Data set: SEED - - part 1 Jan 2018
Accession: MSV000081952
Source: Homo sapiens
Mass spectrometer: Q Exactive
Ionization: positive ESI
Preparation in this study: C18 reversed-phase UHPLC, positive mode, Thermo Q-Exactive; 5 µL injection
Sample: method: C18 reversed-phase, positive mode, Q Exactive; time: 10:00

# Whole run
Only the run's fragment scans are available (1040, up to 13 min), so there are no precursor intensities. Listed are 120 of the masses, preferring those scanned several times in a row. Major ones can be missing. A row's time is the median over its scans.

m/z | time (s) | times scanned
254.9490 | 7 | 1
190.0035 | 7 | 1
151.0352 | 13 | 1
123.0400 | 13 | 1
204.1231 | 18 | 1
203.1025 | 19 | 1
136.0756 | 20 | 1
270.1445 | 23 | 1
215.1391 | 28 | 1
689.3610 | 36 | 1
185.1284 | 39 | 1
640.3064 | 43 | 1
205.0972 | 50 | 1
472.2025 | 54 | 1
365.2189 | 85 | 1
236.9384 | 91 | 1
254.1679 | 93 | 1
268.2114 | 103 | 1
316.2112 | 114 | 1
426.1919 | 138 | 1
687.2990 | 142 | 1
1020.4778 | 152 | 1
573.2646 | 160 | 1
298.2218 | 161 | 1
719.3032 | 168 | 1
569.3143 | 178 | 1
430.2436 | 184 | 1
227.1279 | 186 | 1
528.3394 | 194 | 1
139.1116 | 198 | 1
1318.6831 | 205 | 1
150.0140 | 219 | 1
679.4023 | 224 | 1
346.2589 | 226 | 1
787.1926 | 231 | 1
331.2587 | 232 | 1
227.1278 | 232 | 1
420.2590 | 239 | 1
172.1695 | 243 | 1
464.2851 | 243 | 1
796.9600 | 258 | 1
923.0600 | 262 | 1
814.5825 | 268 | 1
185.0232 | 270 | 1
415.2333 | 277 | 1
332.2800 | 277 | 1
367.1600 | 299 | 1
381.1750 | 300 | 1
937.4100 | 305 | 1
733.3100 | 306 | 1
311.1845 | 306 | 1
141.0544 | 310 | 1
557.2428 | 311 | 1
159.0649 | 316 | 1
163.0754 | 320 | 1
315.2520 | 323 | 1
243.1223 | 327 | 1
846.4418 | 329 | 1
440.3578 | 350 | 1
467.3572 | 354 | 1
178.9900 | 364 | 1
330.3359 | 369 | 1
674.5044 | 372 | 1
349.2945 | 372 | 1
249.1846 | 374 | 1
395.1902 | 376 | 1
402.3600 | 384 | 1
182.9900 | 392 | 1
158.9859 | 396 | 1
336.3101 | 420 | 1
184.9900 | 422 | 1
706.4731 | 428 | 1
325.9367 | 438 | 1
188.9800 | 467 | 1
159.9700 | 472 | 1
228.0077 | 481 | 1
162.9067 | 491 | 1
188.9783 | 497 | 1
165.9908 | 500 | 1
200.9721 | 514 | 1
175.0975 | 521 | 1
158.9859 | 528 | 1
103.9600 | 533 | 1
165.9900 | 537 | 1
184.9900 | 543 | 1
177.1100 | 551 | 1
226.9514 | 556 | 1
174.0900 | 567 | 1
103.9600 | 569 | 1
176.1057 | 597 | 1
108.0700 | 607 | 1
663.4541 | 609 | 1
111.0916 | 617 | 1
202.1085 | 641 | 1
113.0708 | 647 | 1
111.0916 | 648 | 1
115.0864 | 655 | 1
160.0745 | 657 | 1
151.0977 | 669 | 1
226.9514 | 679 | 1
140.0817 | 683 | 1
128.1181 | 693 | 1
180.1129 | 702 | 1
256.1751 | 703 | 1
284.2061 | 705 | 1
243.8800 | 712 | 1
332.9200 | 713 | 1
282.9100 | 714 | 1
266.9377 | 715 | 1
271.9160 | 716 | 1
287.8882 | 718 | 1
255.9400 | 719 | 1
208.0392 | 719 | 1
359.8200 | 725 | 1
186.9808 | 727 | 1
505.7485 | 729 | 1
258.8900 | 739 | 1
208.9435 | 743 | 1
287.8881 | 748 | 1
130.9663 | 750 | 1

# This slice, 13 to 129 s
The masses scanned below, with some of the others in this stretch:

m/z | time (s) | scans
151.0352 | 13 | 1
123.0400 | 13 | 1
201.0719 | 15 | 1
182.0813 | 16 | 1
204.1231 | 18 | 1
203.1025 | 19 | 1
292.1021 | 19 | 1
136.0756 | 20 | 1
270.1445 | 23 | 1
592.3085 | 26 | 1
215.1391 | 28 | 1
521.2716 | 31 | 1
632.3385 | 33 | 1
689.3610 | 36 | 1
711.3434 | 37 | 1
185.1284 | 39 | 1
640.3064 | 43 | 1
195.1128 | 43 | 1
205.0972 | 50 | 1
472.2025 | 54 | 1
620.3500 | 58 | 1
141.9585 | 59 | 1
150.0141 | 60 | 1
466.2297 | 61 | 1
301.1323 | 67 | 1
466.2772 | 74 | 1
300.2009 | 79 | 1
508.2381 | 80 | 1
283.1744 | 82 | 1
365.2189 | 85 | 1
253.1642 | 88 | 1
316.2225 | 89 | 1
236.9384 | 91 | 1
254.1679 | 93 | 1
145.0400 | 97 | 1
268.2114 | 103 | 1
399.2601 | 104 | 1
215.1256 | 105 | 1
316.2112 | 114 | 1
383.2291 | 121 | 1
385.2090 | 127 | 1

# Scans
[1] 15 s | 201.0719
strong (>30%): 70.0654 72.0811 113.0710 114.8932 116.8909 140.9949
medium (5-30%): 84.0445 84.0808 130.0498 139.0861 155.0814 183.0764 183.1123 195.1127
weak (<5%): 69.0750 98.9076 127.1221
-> No annotation.

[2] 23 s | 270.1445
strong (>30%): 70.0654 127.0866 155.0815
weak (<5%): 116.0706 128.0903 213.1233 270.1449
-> The ion is C12H20N3O4+. (p = 1.00). Class: Polypeptides.
Annotated peaks: 70.0654 = C4H8N+ | 116.0706 = C5H10NO2+ | 127.0866 = C6H11N2O+ | 155.0815 = C7H11N2O2+ | 213.1233 = C10H17N2O3+ | 270.1449 = C12H20N3O4+ precursor

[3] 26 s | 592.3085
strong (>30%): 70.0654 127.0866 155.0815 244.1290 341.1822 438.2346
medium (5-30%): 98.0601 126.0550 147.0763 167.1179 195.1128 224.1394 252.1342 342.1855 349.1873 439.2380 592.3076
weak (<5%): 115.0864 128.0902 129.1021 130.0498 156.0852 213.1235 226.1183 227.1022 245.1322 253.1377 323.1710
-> C27H42N7O8+; most likely C27H41N7O8 as [M+H]+. No structure assigned. (p = 0.99). Class: Polypeptides.
Annotated peaks: 70.0654 = C4H8N+ | 98.0601 = C5H8NO+ | 126.0550 = C6H8NO2+ | 127.0866 = C6H11N2O+ | 130.0498 = C5H8NO3+ | 147.0763 = C5H11N2O3+ | 155.0815 = C7H11N2O2+ | 167.1179 = C9H15N2O+ | 195.1128 = C10H15N2O2+ | 224.1394 = C11H18N3O2+ | 244.1290 = C10H18N3O4+ | 252.1342 = C12H18N3O3+ | 341.1822 = C15H25N4O5+ | 438.2346 = C20H32N5O6+ | 592.3076 = C27H42N7O8+ precursor
Possible structures for C27H41N7O8 [M+H]+ (probability): 20% NCC(=O)N1CCCC1C(=O)N1CCCC1C(=O)N1CCCC1C(=O)N1CCCC1C(=O)NC(CCC(N)=O)C(=O)O (in silico) | 80% other

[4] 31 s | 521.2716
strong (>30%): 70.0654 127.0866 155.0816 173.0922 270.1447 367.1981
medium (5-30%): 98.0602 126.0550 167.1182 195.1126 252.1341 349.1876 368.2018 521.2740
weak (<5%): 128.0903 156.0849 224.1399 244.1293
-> C24H37N6O7+; most likely C24H36N6O7 as [M+H]+. No structure assigned. (p = 1.00). Class: Polypeptides.
Annotated peaks: 70.0654 = C4H8N+ | 98.0602 = C5H8NO+ | 126.0550 = C6H8NO2+ | 127.0866 = C6H11N2O+ | 155.0816 = C7H11N2O2+ | 167.1182 = C9H15N2O+ | 173.0922 = C7H13N2O3+ | 195.1126 = C10H15N2O2+ | 224.1399 = C11H18N3O2+ | 252.1341 = C12H18N3O3+ | 270.1447 = C12H20N3O4+ | 349.1876 = C17H25N4O4+ | 367.1981 = C17H27N4O5+ | 521.2740 = C24H37N6O7+ precursor
Possible structures for C24H36N6O7 [M+H]+ (probability): 19% NCC(=O)N1CCCC1C(=O)N1CCCC1C(=O)N1CCCC1C(=O)N1CCCC1C(=O)NCC(=O)O (in silico) | 11% O=C(NCC(=O)N1CCCC1C(=O)N1CCCC1C(=O)NCC(=O)N1CCCC1C(=O)O)C1CCCN1 | 70% other

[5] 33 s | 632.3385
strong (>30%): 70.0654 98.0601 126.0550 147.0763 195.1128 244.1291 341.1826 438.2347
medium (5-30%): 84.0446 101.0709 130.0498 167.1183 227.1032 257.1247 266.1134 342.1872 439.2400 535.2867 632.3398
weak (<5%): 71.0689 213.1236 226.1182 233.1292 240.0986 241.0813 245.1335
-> C30H46N7O8+; most likely C30H45N7O8 as [M+H]+. No structure assigned. (p = 1.00). Class: Polypeptides.
Annotated peaks: 70.0654 = C4H8N+ | 84.0446 = C4H6NO+ | 98.0601 = C5H8NO+ | 101.0709 = C4H9N2O+ | 126.0550 = C6H8NO2+ | 130.0498 = C5H8NO3+ | 147.0763 = C5H11N2O3+ | 167.1183 = C9H15N2O+ | 195.1128 = C10H15N2O2+ | 244.1291 = C10H18N3O4+ | 257.1247 = C10H17N4O4+ | 266.1134 = C12H16N3O4+ | 341.1826 = C15H25N4O5+ | 438.2347 = C20H32N5O6+ | 535.2867 = C25H39N6O7+ | 632.3398 = C30H46N7O8+ precursor
Possible structures for C30H45N7O8 [M+H]+ (probability): 19% NC(=O)CCC(NC(=O)C1CCCN1C(=O)C1CCCN1C(=O)C1CCCN1C(=O)C1CCCN1C(=O)C1CCCN1)C(=O)O (in silico) | 81% other

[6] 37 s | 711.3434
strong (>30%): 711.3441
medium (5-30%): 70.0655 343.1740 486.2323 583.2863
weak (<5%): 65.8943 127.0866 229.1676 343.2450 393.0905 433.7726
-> C32H48N8NaO9+; most likely C32H48N8O9 as [M+Na]+. No structure assigned. (p = 0.92). Class: Polypeptides. Another ion of the same compound would help confirm this.
Annotated peaks: 70.0655 = C4H8N+ | 127.0866 = C6H11N2O+ | 229.1676 = C13H22N2Na+ | 711.3441 = C32H48N8NaO9+ precursor

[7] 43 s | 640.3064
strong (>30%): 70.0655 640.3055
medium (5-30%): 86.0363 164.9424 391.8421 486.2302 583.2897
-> C29H43N7NaO8+; most likely C29H43N7O8 as [M+Na]+. No structure assigned. (p = 0.91). Class: Polypeptides. Another ion of the same compound would help confirm this.
Annotated peaks: 70.0655 = C4H8N+ | 583.2897 = C29H39N6O7+ | 640.3055 = C29H43N7NaO8+ precursor

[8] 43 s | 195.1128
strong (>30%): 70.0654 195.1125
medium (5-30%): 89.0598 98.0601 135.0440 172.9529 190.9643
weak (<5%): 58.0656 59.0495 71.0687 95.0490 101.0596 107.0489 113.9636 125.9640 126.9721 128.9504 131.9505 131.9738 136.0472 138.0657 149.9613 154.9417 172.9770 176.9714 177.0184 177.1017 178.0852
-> The ion is C10H15N2O2+. Possibly formed in the source. (p = 0.99).
Annotated peaks: 58.0656 = C3H8N+ | 70.0654 = C4H8N+ | 98.0601 = C5H8NO+ | 101.0596 = C5H9O2+ | 135.0440 = C8H7O2+ | 195.1125 = C10H15N2O2+ precursor

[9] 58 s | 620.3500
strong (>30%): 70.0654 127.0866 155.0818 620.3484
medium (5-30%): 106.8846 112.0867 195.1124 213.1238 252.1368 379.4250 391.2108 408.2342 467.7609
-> C28H46N9O7+; most likely C28H45N9O7 as [M+H]+. No structure assigned. (p = 0.98). Class: Polypeptides.
Annotated peaks: 70.0654 = C4H8N+ | 112.0867 = C5H10N3+ | 127.0866 = C6H11N2O+ | 155.0818 = C7H11N2O2+ | 195.1124 = C10H15N2O2+ | 213.1238 = C10H17N2O3+ | 408.2342 = C18H30N7O4+ | 620.3484 = C28H46N9O7+ precursor
Possible structures for C28H45N9O7 [M+H]+ (probability): 36% NCC(=O)N1CCCC1C(=O)NC(CCCN=C(N)N)C(=O)N1CCCC1C(=O)N1CCCC1C(=O)N1CCCC1C(=O)O | 64% other

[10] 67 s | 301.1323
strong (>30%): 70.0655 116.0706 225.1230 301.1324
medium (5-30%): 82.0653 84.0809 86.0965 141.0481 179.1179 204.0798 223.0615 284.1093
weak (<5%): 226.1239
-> Candidate ion formulas, none certain: C12H21N4O3S+ 0.86. The first would be C12H20N4O3S as [M+H]+. Under C12H21N4O3S+: peaks explained: 225.1230 C11H17N2O3+, 204.0798 C7H14N3O2S+, 179.1179 C10H15N2O+, 141.0481 C6H9N2S+, 116.0706 C5H10NO2+, 86.0965 C5H12N+, 84.0809 C5H10N+, 82.0653 C5H8N+, 70.0655 C4H8N+.

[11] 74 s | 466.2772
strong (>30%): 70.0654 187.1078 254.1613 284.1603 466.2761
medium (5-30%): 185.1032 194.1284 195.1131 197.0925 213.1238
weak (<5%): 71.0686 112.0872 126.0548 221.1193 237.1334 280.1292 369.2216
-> C21H36N7O5+; most likely C21H35N7O5 as [M+H]+. No structure assigned. (p = 0.94). Class: Polypeptides.
Annotated peaks: 70.0654 = C4H8N+ | 126.0548 = C6H8NO2+ | 185.1032 = C7H13N4O2+ | 187.1078 = C8H15N2O3+ | 194.1284 = C10H16N3O+ | 195.1131 = C10H15N2O2+ | 197.0925 = C9H13N2O3+ | 213.1238 = C10H17N2O3+ | 254.1613 = C11H20N5O2+ | 280.1292 = C13H18N3O4+ | 284.1603 = C13H22N3O4+ | 466.2761 = C21H36N7O5+ precursor
Possible structures for C21H35N7O5 [M+H]+ (probability): 19% N=C(N)NCCCC(NC(=O)C1CCCN1)C(=O)N1CCCC1C(=O)N1CCCC1C(=O)O (in silico) | 3% N=C(N)NCCCC(N)C(=O)N1CCCC1C(=O)N1CCCC1C(=O)N1CCCC1C(=O)O (in silico) | 78% other

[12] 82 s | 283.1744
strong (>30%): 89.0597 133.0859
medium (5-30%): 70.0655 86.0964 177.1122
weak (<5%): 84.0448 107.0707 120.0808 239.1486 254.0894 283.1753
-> Putatively Hexaethylene glycol (C12H26O7, [M+H]+): OCCOCCOCCOCCOCCOCCO. Class: Organic oxygen compounds / Organooxygen compounds.
Annotated peaks: 89.0597 = C4H9O2+ | 133.0859 = C6H13O3+ | 177.1122 = C8H17O4+ | 239.1486 = C10H23O6+ | 283.1753 = C12H27O7+ precursor

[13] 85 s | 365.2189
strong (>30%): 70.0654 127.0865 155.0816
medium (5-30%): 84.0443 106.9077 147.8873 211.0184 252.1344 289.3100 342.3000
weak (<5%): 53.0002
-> Fragments with one fitting formula: 155.0816 C7H11N2O2+, 127.0865 C6H11N2O+, 84.0443 C4H6NO+, 70.0654 C4H8N+. Often a marker: 70.0654 (proline immonium); isomers are possible. Candidate ion formulas, none certain: C18H29N4O4+ 0.28.

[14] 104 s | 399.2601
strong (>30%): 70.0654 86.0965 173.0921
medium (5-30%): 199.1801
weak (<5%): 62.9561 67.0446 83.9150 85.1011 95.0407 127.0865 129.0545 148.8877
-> C19H35N4O5+; most likely C19H34N4O5 as [M+H]+. No structure assigned. (p = 0.99).
Annotated peaks: 70.0654 = C4H8N+ | 85.1011 = C6H13+ | 86.0965 = C5H12N+ | 129.0545 = C6H9O3+ | 173.0921 = C7H13N2O3+ | 199.1801 = C11H23N2O+

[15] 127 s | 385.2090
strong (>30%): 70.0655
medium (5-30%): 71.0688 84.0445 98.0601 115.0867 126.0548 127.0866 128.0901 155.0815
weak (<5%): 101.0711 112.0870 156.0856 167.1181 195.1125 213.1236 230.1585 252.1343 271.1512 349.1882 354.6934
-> Fragments with one fitting formula: 155.0815 C7H11N2O2+, 127.0866 C6H11N2O+, 115.0867 C5H11N2O+, 98.0601 C5H8NO+, 84.0445 C4H6NO+, 70.0655 C4H8N+. Often a marker: 70.0655 (proline immonium); isomers are possible.

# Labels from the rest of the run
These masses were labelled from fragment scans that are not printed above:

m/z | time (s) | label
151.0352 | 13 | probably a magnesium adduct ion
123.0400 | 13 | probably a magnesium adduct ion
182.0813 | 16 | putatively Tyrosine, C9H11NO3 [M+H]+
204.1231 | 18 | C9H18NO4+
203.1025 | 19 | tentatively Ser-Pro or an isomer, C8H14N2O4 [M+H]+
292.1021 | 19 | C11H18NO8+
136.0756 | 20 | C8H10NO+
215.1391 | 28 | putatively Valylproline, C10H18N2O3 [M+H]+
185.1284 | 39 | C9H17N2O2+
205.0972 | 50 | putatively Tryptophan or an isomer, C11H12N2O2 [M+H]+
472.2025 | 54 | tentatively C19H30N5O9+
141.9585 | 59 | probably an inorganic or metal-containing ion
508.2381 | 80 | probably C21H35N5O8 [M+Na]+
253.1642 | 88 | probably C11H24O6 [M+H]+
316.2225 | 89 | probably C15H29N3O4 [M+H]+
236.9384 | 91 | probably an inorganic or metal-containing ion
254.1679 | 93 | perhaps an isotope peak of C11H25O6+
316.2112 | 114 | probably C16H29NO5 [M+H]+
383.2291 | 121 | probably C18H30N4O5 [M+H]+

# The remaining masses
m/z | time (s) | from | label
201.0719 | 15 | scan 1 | unknown
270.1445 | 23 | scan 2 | C12H20N3O4+
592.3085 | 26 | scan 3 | probably C27H41N7O8 [M+H]+
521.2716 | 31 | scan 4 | probably C24H36N6O7 [M+H]+
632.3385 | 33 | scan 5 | probably C30H45N7O8 [M+H]+
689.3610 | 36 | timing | probably [M+H]+ of the molecule that gives 711.3434 (C32H48N8O9)
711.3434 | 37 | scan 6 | probably C32H48N8O9 [M+Na]+
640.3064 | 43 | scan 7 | probably C29H43N7O8 [M+Na]+
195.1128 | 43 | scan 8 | C10H15N2O2+
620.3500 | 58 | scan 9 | probably C28H45N9O7 [M+H]+
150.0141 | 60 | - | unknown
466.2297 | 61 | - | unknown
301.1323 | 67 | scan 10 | unknown
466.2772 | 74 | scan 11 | probably C21H35N7O5 [M+H]+
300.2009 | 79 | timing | probably [M+NH4]+ of the molecule that gives 283.1744 (putatively Hexaethylene glycol), usually a lab contaminant
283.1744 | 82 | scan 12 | putatively Hexaethylene glycol, C12H26O7 [M+H]+, usually a lab contaminant
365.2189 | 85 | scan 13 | unknown
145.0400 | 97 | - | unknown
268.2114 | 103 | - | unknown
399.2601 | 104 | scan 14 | probably C19H34N4O5 [M+H]+
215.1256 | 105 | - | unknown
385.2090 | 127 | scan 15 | unknown

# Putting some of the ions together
- At 37 s, 2 masses probably come from one molecule, C32H48N8O9: 711.3434 [M+Na]+ and 689.3610 [M+H]+.
- At 82 s, 2 masses probably come from one molecule, putatively Hexaethylene glycol (C12H26O7), usually a lab contaminant: 283.1744 [M+H]+ and 300.2009 [M+NH4]+.